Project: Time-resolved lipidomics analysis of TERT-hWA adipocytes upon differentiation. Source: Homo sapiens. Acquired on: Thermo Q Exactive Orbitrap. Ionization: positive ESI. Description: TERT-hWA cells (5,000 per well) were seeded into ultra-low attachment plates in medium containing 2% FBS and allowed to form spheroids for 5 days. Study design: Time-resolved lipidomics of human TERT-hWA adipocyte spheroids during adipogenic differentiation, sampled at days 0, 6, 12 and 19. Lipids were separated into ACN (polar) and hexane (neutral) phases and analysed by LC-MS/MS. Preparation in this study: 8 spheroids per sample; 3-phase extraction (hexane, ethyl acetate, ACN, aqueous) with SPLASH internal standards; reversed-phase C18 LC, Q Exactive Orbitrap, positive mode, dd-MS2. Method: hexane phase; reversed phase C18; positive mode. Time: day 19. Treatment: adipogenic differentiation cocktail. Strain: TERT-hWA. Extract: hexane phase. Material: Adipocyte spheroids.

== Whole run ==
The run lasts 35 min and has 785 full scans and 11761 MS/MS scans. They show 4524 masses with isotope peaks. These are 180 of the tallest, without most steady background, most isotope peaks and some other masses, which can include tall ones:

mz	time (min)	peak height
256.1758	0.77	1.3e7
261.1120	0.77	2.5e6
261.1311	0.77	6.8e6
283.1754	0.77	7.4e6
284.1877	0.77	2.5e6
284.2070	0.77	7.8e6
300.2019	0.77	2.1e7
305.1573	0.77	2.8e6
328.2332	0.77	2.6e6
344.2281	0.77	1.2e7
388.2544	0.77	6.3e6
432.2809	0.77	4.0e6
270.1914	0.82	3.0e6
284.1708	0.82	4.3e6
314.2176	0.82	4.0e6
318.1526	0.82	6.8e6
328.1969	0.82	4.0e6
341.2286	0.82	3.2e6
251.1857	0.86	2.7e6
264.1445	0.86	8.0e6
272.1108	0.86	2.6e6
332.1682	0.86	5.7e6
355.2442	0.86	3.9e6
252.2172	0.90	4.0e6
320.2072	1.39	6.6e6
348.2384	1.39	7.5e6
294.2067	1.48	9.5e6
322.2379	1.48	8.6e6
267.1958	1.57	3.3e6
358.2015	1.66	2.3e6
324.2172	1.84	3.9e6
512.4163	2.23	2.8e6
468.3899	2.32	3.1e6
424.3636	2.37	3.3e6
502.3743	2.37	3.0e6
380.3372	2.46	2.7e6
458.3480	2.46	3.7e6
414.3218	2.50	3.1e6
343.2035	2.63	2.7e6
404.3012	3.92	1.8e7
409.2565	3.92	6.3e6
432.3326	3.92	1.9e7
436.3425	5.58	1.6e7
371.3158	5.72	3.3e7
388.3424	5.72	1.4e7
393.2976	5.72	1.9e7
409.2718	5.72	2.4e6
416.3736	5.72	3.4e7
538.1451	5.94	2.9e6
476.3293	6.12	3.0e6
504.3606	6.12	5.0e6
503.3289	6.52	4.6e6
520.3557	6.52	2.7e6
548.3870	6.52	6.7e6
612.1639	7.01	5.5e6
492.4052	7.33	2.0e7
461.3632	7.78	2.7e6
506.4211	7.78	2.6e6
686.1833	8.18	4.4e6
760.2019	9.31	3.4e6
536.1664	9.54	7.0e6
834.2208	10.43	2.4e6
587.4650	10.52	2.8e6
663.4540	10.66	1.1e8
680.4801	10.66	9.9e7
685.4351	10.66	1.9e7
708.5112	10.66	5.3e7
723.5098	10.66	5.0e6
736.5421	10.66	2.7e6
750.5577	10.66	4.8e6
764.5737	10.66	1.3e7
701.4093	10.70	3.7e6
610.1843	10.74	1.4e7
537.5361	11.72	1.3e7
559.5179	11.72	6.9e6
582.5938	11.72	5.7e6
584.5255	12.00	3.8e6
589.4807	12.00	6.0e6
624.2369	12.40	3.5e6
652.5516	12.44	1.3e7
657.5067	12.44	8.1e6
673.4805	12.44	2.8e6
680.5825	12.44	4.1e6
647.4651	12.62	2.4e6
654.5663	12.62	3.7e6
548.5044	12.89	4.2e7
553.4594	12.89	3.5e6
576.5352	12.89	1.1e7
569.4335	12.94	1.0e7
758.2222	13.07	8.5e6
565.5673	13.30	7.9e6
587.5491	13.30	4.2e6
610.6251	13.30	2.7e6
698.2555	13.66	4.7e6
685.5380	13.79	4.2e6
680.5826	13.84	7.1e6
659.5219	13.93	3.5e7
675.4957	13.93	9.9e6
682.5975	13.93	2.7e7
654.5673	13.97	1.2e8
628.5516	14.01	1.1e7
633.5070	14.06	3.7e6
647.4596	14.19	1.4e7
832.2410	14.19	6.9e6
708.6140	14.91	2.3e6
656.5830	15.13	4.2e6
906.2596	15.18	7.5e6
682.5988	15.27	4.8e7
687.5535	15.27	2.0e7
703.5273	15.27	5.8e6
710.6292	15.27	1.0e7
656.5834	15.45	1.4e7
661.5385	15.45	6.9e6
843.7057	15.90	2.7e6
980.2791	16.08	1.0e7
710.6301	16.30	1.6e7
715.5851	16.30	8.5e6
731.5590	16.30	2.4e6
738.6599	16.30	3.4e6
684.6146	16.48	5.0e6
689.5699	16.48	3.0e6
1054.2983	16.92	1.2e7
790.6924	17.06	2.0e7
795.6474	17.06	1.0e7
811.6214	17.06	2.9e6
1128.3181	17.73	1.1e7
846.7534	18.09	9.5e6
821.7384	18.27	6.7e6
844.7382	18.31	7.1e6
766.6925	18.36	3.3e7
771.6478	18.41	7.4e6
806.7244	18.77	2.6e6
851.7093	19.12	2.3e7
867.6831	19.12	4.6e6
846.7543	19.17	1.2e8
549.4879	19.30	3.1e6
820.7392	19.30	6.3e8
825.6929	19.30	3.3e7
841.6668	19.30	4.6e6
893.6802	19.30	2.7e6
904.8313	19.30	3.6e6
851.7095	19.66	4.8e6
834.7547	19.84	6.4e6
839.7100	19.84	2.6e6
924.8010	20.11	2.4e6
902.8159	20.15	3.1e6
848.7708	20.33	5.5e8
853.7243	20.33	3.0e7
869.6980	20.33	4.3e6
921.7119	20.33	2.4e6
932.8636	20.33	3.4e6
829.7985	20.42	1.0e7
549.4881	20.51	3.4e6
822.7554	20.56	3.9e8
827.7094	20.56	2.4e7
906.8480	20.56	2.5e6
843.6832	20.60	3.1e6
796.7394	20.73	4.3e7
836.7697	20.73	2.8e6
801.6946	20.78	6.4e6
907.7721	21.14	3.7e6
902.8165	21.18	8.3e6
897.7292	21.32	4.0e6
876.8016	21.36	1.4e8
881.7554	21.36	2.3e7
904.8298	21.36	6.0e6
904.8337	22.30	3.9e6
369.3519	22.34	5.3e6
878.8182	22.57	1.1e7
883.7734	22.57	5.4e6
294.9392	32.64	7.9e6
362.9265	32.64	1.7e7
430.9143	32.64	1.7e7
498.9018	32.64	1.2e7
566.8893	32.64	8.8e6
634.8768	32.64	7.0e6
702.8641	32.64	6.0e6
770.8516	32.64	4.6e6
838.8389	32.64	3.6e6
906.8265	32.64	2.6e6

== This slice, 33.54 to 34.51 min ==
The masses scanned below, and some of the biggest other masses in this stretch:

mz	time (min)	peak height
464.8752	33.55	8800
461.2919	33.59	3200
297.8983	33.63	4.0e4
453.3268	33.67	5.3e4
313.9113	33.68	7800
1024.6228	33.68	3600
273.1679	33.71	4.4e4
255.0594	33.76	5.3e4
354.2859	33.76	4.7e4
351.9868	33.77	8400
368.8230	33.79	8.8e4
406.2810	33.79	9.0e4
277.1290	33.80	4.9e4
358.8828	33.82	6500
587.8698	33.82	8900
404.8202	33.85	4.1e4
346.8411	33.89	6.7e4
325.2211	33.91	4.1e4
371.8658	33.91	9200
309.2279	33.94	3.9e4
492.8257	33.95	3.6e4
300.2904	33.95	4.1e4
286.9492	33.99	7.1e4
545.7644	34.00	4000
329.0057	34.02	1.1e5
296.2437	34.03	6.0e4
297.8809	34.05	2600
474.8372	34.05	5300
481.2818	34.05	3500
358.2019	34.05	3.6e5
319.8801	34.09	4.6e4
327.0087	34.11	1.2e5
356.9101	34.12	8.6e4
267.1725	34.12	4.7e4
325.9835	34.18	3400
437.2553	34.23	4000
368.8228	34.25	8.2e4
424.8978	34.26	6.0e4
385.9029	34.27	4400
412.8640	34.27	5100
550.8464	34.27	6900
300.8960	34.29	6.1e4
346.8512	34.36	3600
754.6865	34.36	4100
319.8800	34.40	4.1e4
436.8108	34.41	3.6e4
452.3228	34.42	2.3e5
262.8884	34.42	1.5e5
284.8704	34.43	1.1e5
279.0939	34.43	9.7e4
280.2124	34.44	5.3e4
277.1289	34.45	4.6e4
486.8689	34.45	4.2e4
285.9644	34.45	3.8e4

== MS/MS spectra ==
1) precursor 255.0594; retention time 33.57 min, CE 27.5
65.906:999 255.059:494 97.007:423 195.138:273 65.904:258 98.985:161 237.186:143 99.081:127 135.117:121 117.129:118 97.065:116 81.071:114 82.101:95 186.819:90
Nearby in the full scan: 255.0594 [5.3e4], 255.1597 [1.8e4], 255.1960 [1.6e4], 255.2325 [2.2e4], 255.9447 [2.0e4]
No confident match or formula. The spectrum may be mixed.

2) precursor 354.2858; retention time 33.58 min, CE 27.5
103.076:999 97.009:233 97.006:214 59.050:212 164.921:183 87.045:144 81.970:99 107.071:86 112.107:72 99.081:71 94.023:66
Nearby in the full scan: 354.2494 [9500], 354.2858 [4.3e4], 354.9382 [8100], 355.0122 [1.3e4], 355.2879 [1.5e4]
Tentatively CCCCOCCOCCOCOCCOCCOCCCC (C17H36O6, [M+NH4]+). A better scan would help confirm this. Estimated probability 0.56.
Ranked candidates for C17H36O6 [M+NH4]+:
  CCCCOCCOCCOCOCCOCCOCCCC, p=0.56
  other, p=0.44
Peak formulas, by exact mass:
  59.050 C3H7O+
  87.045 C4H7O2+
  99.081 C6H11O+
  103.076 C5H11O2+
  107.071 C4H11O3+

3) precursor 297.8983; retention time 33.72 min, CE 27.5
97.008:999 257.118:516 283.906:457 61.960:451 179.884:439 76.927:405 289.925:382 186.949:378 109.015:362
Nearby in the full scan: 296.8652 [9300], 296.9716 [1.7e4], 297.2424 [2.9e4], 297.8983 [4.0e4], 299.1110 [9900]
Reads as inorganic or metal-containing ion. Estimated probability 0.65. The spectrum may be mixed.

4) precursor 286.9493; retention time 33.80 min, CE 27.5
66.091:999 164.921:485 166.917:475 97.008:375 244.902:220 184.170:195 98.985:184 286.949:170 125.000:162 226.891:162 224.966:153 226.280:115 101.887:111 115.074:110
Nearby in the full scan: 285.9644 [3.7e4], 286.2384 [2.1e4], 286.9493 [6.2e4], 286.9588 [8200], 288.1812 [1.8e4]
Reads as inorganic or metal-containing ion. A better scan would help confirm this. Estimated probability 0.78.

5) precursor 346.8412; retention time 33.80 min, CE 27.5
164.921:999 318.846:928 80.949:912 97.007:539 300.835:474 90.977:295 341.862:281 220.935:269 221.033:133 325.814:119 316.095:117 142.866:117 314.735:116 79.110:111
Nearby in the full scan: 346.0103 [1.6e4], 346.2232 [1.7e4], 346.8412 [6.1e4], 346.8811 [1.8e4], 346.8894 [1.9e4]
Reads as inorganic or metal-containing ion. Estimated probability 0.80.

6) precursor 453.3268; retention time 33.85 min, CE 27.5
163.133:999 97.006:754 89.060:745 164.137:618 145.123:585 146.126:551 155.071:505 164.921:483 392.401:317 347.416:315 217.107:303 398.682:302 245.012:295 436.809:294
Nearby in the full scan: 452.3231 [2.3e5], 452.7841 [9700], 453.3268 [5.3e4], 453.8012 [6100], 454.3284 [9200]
The ion is C22H46NO8+. The selected precursor is its M+1 isotope peak.

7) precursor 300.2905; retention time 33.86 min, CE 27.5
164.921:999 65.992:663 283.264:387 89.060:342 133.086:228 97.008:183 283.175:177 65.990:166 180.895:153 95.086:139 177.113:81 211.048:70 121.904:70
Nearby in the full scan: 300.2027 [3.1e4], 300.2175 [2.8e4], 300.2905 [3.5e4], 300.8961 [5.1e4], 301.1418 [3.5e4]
Tentative composition C18H38NO2+. Some main peaks are unassigned, so the spectrum may be mixed. The spectrum may be mixed.

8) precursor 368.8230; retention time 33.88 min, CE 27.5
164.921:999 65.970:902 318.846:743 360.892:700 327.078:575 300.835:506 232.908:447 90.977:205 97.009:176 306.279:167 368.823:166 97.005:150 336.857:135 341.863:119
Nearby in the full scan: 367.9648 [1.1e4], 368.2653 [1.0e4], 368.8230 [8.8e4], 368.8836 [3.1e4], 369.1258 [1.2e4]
Reads as inorganic or metal-containing ion. Estimated probability 0.80.

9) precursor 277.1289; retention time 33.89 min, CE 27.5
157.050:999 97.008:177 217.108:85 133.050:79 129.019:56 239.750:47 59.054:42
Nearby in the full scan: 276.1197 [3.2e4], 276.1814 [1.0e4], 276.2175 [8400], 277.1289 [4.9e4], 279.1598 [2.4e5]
Likely Triethyl citrate, CCOC(=O)CC(O)(CC(=O)OCC)C(=O)OCC (C12H20O7, [M+H]+). Estimated probability 0.85. Likely class: Carboxylic acids and derivatives.
Ranked candidates for C12H20O7 [M+H]+:
  Triethyl citrate, CCOC(=O)CC(O)(CC(=O)OCC)C(=O)OCC, p=0.85
  other, p=0.15
Peak formulas, by exact mass:
  129.019 C5H5O4+
  133.050 C5H9O4+
  157.050 C7H9O4+
  217.108 C10H17O5+ (C2H4O2 lost)

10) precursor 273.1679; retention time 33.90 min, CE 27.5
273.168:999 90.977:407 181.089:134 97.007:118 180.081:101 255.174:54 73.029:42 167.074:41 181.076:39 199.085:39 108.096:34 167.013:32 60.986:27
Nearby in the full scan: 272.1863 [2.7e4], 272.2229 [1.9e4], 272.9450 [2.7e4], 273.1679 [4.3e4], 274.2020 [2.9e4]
The ion is C12H26NaO5+. Another ion of the same compound would help confirm this. The spectrum may be mixed.

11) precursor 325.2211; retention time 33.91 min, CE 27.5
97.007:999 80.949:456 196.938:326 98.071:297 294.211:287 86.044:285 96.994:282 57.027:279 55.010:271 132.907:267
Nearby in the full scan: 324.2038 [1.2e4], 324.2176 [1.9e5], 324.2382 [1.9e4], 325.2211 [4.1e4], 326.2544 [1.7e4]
Tentative composition C18H30NO4+. The selected precursor is its M+1 isotope peak.

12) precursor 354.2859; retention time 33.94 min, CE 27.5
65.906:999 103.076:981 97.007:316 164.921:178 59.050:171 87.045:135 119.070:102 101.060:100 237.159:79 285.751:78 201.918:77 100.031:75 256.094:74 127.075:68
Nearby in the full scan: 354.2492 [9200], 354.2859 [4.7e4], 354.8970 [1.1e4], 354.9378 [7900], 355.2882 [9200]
The ion is C17H40NO6+. A better scan would help confirm this.

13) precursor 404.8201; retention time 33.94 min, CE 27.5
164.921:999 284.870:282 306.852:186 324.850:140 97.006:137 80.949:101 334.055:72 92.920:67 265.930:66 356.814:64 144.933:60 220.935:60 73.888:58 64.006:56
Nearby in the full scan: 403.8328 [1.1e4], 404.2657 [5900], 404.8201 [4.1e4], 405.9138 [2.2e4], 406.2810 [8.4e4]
Reads as inorganic or metal-containing ion. Estimated probability 0.80.

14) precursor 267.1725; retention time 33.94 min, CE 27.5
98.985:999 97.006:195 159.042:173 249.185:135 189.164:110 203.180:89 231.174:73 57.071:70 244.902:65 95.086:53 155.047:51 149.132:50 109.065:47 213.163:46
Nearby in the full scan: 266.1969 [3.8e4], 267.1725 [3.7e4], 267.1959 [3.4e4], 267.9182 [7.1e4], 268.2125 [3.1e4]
Small ions: 95.086 C7H11+, 57.071 C4H9+. The spectrum may be mixed.

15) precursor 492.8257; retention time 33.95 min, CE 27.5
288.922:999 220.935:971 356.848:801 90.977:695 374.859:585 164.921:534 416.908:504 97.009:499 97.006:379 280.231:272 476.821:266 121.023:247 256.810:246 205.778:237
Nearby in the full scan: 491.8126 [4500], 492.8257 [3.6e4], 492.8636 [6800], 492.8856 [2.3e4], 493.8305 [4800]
Reads as inorganic or metal-containing ion. Estimated probability 0.80.

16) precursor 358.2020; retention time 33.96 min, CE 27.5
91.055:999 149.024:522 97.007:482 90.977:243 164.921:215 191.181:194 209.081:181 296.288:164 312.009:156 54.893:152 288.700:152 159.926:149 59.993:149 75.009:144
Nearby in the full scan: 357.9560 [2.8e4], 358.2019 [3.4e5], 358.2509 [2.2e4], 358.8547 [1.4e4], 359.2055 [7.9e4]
Tentative composition C21H28NO4+. Some main peaks are unassigned, so the spectrum may be mixed.

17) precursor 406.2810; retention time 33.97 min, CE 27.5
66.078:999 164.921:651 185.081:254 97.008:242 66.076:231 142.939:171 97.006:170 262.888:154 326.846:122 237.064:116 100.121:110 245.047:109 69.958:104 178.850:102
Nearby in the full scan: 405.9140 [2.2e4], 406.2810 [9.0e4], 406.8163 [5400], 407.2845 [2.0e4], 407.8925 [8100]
Tentative composition C20H40NO7+. This spectrum alone may not be enough to confirm it. Some main peaks are unassigned, so the spectrum may be mixed.

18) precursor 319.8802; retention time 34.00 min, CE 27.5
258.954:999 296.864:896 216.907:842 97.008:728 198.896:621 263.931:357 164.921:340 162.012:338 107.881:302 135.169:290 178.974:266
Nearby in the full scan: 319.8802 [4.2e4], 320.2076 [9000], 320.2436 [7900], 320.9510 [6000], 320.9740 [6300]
Reads as inorganic or metal-containing ion. Estimated probability 0.80.

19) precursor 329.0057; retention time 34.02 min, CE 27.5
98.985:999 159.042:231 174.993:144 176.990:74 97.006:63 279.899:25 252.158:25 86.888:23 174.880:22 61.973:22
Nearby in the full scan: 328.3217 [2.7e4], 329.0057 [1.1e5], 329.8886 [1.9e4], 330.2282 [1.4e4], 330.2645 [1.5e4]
Tentative composition C9H19Cl3O4P+. The selected precursor is its M+2 isotope peak.

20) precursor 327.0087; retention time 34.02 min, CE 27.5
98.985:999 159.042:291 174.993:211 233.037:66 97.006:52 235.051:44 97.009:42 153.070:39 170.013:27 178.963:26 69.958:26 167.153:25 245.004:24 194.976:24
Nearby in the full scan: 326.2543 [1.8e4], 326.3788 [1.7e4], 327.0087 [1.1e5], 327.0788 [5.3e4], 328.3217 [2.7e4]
Tentative composition C9H19Cl3O4P+.

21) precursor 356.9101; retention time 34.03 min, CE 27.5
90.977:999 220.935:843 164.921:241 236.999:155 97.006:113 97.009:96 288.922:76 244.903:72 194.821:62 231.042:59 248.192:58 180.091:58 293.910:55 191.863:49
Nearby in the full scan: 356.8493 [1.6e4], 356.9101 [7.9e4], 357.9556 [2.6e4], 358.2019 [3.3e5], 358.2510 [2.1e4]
Reads as inorganic or metal-containing ion. Estimated probability 0.80.

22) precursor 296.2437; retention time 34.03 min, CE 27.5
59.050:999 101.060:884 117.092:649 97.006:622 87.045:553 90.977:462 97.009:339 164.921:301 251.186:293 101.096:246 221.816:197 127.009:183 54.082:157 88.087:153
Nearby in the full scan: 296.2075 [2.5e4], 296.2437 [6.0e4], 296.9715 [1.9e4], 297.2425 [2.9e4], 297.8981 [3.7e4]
Tentative composition C14H34NO5+. This spectrum alone may not be enough to confirm it. Estimated probability 0.82. The spectrum may be mixed.
Ranked candidates for C14H30O5 [M+NH4]+:
  1-[2-[2-[2-(2-ethoxyethoxy)ethoxy]ethoxy]ethoxy]butane, CCCCOCCOCCOCCOCCOCC, p=0.35
  other, p=0.65
Peak formulas, by exact mass:
  59.050 C3H7O+
  87.045 C4H7O2+
  101.060 C5H9O2+
  101.096 C6H13O+
  117.092 C6H13O2+
  251.186 C12H27O5+ (C2H7N lost)

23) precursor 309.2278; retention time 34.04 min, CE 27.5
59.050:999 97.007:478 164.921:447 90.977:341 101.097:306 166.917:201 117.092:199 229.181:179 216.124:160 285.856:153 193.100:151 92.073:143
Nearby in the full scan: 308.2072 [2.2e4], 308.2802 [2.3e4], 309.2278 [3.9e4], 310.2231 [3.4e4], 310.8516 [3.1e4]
Tentatively PPG (5), CC(O)COC(C)COC(C)COC(C)COC(C)CO (C15H32O6, [M+H]+). Some main peaks are unassigned, so the spectrum may be mixed. The spectrum may be mixed.

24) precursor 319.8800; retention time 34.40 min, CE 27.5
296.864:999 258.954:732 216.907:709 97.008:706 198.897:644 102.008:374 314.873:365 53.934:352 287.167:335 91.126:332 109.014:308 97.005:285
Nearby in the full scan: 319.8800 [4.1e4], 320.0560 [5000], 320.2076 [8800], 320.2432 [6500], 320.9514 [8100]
Reads as inorganic or metal-containing ion. Estimated probability 0.80. The spectrum may be mixed.

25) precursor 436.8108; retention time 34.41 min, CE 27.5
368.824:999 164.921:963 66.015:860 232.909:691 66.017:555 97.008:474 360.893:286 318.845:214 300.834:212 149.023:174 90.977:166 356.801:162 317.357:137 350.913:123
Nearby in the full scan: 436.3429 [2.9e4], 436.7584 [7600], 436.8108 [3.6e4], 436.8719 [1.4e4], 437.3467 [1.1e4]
Reads as inorganic or metal-containing ion. Estimated probability 0.80. The spectrum may be mixed.

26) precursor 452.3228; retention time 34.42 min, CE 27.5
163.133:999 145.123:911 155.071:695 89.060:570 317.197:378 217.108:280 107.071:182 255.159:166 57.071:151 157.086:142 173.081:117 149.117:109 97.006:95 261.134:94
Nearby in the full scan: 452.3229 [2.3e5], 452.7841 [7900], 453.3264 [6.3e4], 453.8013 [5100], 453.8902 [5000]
Tentatively Bis[2-(2-butoxyethoxy)ethyl] hexandioate, CCCCOCCOCCOC(=O)CCCCC(=O)OCCOCCOCCCC (C22H42O8, [M+NH4]+). Estimated probability 0.69.
Ranked candidates for C22H42O8 [M+NH4]+:
  Bis[2-(2-butoxyethoxy)ethyl] hexandioate, CCCCOCCOCCOC(=O)CCCCC(=O)OCCOCCOCCCC, p=0.69
  other, p=0.31
Peak formulas, by exact mass:
  57.071 C4H9+
  89.060 C4H9O2+
  107.071 C4H11O3+
  145.123 C8H17O2+
  149.117 C7H17O3+
  155.071 C8H11O3+
  157.086 C8H13O3+
  163.133 C8H19O3+
  173.081 C8H13O4+
  217.108 C10H17O5+

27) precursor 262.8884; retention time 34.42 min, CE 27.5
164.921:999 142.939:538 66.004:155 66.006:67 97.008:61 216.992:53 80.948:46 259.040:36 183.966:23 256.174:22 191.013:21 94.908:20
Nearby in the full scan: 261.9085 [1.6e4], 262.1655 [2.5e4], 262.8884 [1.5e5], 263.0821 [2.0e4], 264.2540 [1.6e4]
Reads as inorganic or metal-containing ion. Estimated probability 0.80.

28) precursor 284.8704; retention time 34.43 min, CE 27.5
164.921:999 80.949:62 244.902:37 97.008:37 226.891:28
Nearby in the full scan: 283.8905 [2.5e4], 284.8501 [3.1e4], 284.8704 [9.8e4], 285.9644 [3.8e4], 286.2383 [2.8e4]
Reads as inorganic or metal-containing ion. Estimated probability 0.80.

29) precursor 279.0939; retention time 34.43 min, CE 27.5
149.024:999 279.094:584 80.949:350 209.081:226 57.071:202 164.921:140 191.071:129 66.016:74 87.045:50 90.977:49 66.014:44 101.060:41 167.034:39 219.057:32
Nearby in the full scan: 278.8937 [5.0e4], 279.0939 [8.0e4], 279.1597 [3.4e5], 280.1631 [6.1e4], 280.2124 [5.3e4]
Tentative composition C18H16OP+. Some main peaks are unassigned, so the spectrum may be mixed. The spectrum may be mixed.

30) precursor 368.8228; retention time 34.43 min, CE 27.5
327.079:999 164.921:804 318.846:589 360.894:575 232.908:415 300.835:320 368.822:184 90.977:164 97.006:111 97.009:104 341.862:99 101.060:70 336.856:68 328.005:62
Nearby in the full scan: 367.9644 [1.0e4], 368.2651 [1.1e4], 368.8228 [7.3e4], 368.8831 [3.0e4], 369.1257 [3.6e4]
Reads as inorganic or metal-containing ion. Estimated probability 0.80. The spectrum may be mixed.

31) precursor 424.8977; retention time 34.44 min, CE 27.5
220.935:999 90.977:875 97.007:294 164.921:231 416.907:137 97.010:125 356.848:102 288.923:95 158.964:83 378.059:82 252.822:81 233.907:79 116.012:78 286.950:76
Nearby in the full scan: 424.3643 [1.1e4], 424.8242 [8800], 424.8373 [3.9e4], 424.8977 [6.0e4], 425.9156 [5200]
Reads as inorganic or metal-containing ion. A better scan would help confirm this. Estimated probability 0.78.

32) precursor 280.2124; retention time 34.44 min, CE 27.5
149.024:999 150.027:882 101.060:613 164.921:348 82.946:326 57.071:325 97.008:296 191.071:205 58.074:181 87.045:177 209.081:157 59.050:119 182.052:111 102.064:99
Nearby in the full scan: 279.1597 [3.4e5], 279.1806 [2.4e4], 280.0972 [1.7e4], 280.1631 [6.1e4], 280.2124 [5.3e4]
Tentative composition C13H30NO5+. The spectrum may be mixed.

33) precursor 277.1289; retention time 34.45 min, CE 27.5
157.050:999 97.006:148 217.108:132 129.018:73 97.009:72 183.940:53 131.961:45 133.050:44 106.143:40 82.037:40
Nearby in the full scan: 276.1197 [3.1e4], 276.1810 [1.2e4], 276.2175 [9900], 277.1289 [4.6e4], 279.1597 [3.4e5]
Likely Triethyl citrate, CCOC(=O)CC(O)(CC(=O)OCC)C(=O)OCC (C12H20O7, [M+H]+). Estimated probability 0.84. Likely class: Carboxylic acids and derivatives.
Ranked candidates for C12H20O7 [M+H]+:
  Triethyl citrate, CCOC(=O)CC(O)(CC(=O)OCC)C(=O)OCC, p=0.84
  other, p=0.16
Peak formulas, by exact mass:
  129.018 C5H5O4+
  133.050 C5H9O4+
  157.050 C7H9O4+
  217.108 C10H17O5+ (C2H4O2 lost)

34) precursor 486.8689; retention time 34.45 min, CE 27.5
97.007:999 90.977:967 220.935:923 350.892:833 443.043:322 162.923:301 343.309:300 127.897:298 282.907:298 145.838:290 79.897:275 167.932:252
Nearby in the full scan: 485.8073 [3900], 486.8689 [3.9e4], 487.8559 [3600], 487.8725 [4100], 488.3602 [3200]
Reads as inorganic or metal-containing ion. Estimated probability 0.80.

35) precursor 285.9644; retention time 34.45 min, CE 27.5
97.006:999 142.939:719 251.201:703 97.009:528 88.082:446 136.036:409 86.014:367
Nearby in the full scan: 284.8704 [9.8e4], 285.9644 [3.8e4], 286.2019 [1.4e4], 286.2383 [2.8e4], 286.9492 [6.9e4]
Reads as inorganic or metal-containing ion. A better scan would help confirm this. Estimated probability 0.78. The spectrum may be mixed.

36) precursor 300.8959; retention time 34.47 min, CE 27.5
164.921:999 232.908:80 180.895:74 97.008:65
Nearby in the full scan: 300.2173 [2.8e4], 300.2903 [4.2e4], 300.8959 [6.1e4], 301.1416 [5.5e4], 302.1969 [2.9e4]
Reads as inorganic or metal-containing ion. Estimated probability 0.80. The spectrum may be mixed.

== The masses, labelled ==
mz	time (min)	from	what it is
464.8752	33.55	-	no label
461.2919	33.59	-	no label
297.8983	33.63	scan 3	probably an inorganic or metal-containing ion
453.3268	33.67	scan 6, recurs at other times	perhaps an isotope peak of C22H46NO8+ (perhaps background, or a peak's tail)
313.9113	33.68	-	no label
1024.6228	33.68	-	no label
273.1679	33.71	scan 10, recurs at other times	probably C12H26NaO5+ (the spectrum may be mixed) (perhaps background, or a peak's tail)
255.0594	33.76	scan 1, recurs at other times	no label (perhaps background, or a peak's tail)
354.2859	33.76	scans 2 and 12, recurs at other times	tentatively CCCCOCCOCCOCOCCOCCOCCCC, C17H36O6 [M+NH4]+, usually a lab contaminant (perhaps background, or a peak's tail)
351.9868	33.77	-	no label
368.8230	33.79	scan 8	probably an inorganic or metal-containing ion
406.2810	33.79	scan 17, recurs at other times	tentatively C20H40NO7+ (the spectrum may be mixed) (perhaps background, or a peak's tail)
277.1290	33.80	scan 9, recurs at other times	likely Triethyl citrate, C12H20O7 [M+H]+, usually a lab contaminant (perhaps background, or a peak's tail)
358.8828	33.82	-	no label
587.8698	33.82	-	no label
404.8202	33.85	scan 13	probably an inorganic or metal-containing ion
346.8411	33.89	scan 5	probably an inorganic or metal-containing ion
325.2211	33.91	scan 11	perhaps an isotope peak of C18H30NO4+
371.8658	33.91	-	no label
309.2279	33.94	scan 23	tentatively PPG (5), C15H32O6 [M+H]+ (the spectrum may be mixed), usually a lab contaminant
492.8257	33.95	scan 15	probably an inorganic or metal-containing ion
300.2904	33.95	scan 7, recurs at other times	tentatively C18H38NO2+ (the spectrum may be mixed) (perhaps background, or a peak's tail)
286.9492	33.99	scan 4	probably an inorganic or metal-containing ion
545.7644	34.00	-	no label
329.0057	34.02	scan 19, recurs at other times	perhaps an isotope peak of C9H19Cl3O4P+ (perhaps background, or a peak's tail)
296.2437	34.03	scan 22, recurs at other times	tentatively C14H34NO5+ (the spectrum may be mixed) (perhaps background, or a peak's tail)
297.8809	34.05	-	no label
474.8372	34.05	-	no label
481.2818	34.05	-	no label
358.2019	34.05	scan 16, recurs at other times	tentatively C21H28NO4+ (the spectrum may be mixed) (perhaps background, or a peak's tail)
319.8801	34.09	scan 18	probably an inorganic or metal-containing ion
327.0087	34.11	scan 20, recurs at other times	tentatively C9H19Cl3O4P+ (perhaps background, or a peak's tail)
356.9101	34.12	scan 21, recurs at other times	probably an inorganic or metal-containing ion (perhaps background, or a peak's tail)
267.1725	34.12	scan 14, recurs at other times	no label (perhaps background, or a peak's tail)
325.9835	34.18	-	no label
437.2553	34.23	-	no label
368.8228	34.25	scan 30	probably an inorganic or metal-containing ion
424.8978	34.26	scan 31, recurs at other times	probably an inorganic or metal-containing ion (perhaps background, or a peak's tail)
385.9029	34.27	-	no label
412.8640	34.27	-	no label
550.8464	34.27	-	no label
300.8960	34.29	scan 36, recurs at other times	probably an inorganic or metal-containing ion (perhaps background, or a peak's tail)
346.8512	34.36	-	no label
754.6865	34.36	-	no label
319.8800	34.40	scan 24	probably an inorganic or metal-containing ion
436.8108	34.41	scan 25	probably an inorganic or metal-containing ion
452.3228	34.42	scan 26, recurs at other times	tentatively Bis[2-(2-butoxyethoxy)ethyl] hexandioate, C22H42O8 [M+NH4]+, usually a lab contaminant (perhaps background, or a peak's tail)
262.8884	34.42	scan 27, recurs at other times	probably an inorganic or metal-containing ion (perhaps background, or a peak's tail)
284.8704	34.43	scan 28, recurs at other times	probably an inorganic or metal-containing ion (perhaps background, or a peak's tail)
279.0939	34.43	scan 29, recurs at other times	tentatively C18H16OP+ (the spectrum may be mixed) (perhaps background, or a peak's tail)
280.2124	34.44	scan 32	tentatively C13H30NO5+ (the spectrum may be mixed)
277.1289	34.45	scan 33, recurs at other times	likely Triethyl citrate, C12H20O7 [M+H]+, usually a lab contaminant (perhaps background, or a peak's tail)
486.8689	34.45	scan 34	probably an inorganic or metal-containing ion
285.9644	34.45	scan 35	probably an inorganic or metal-containing ion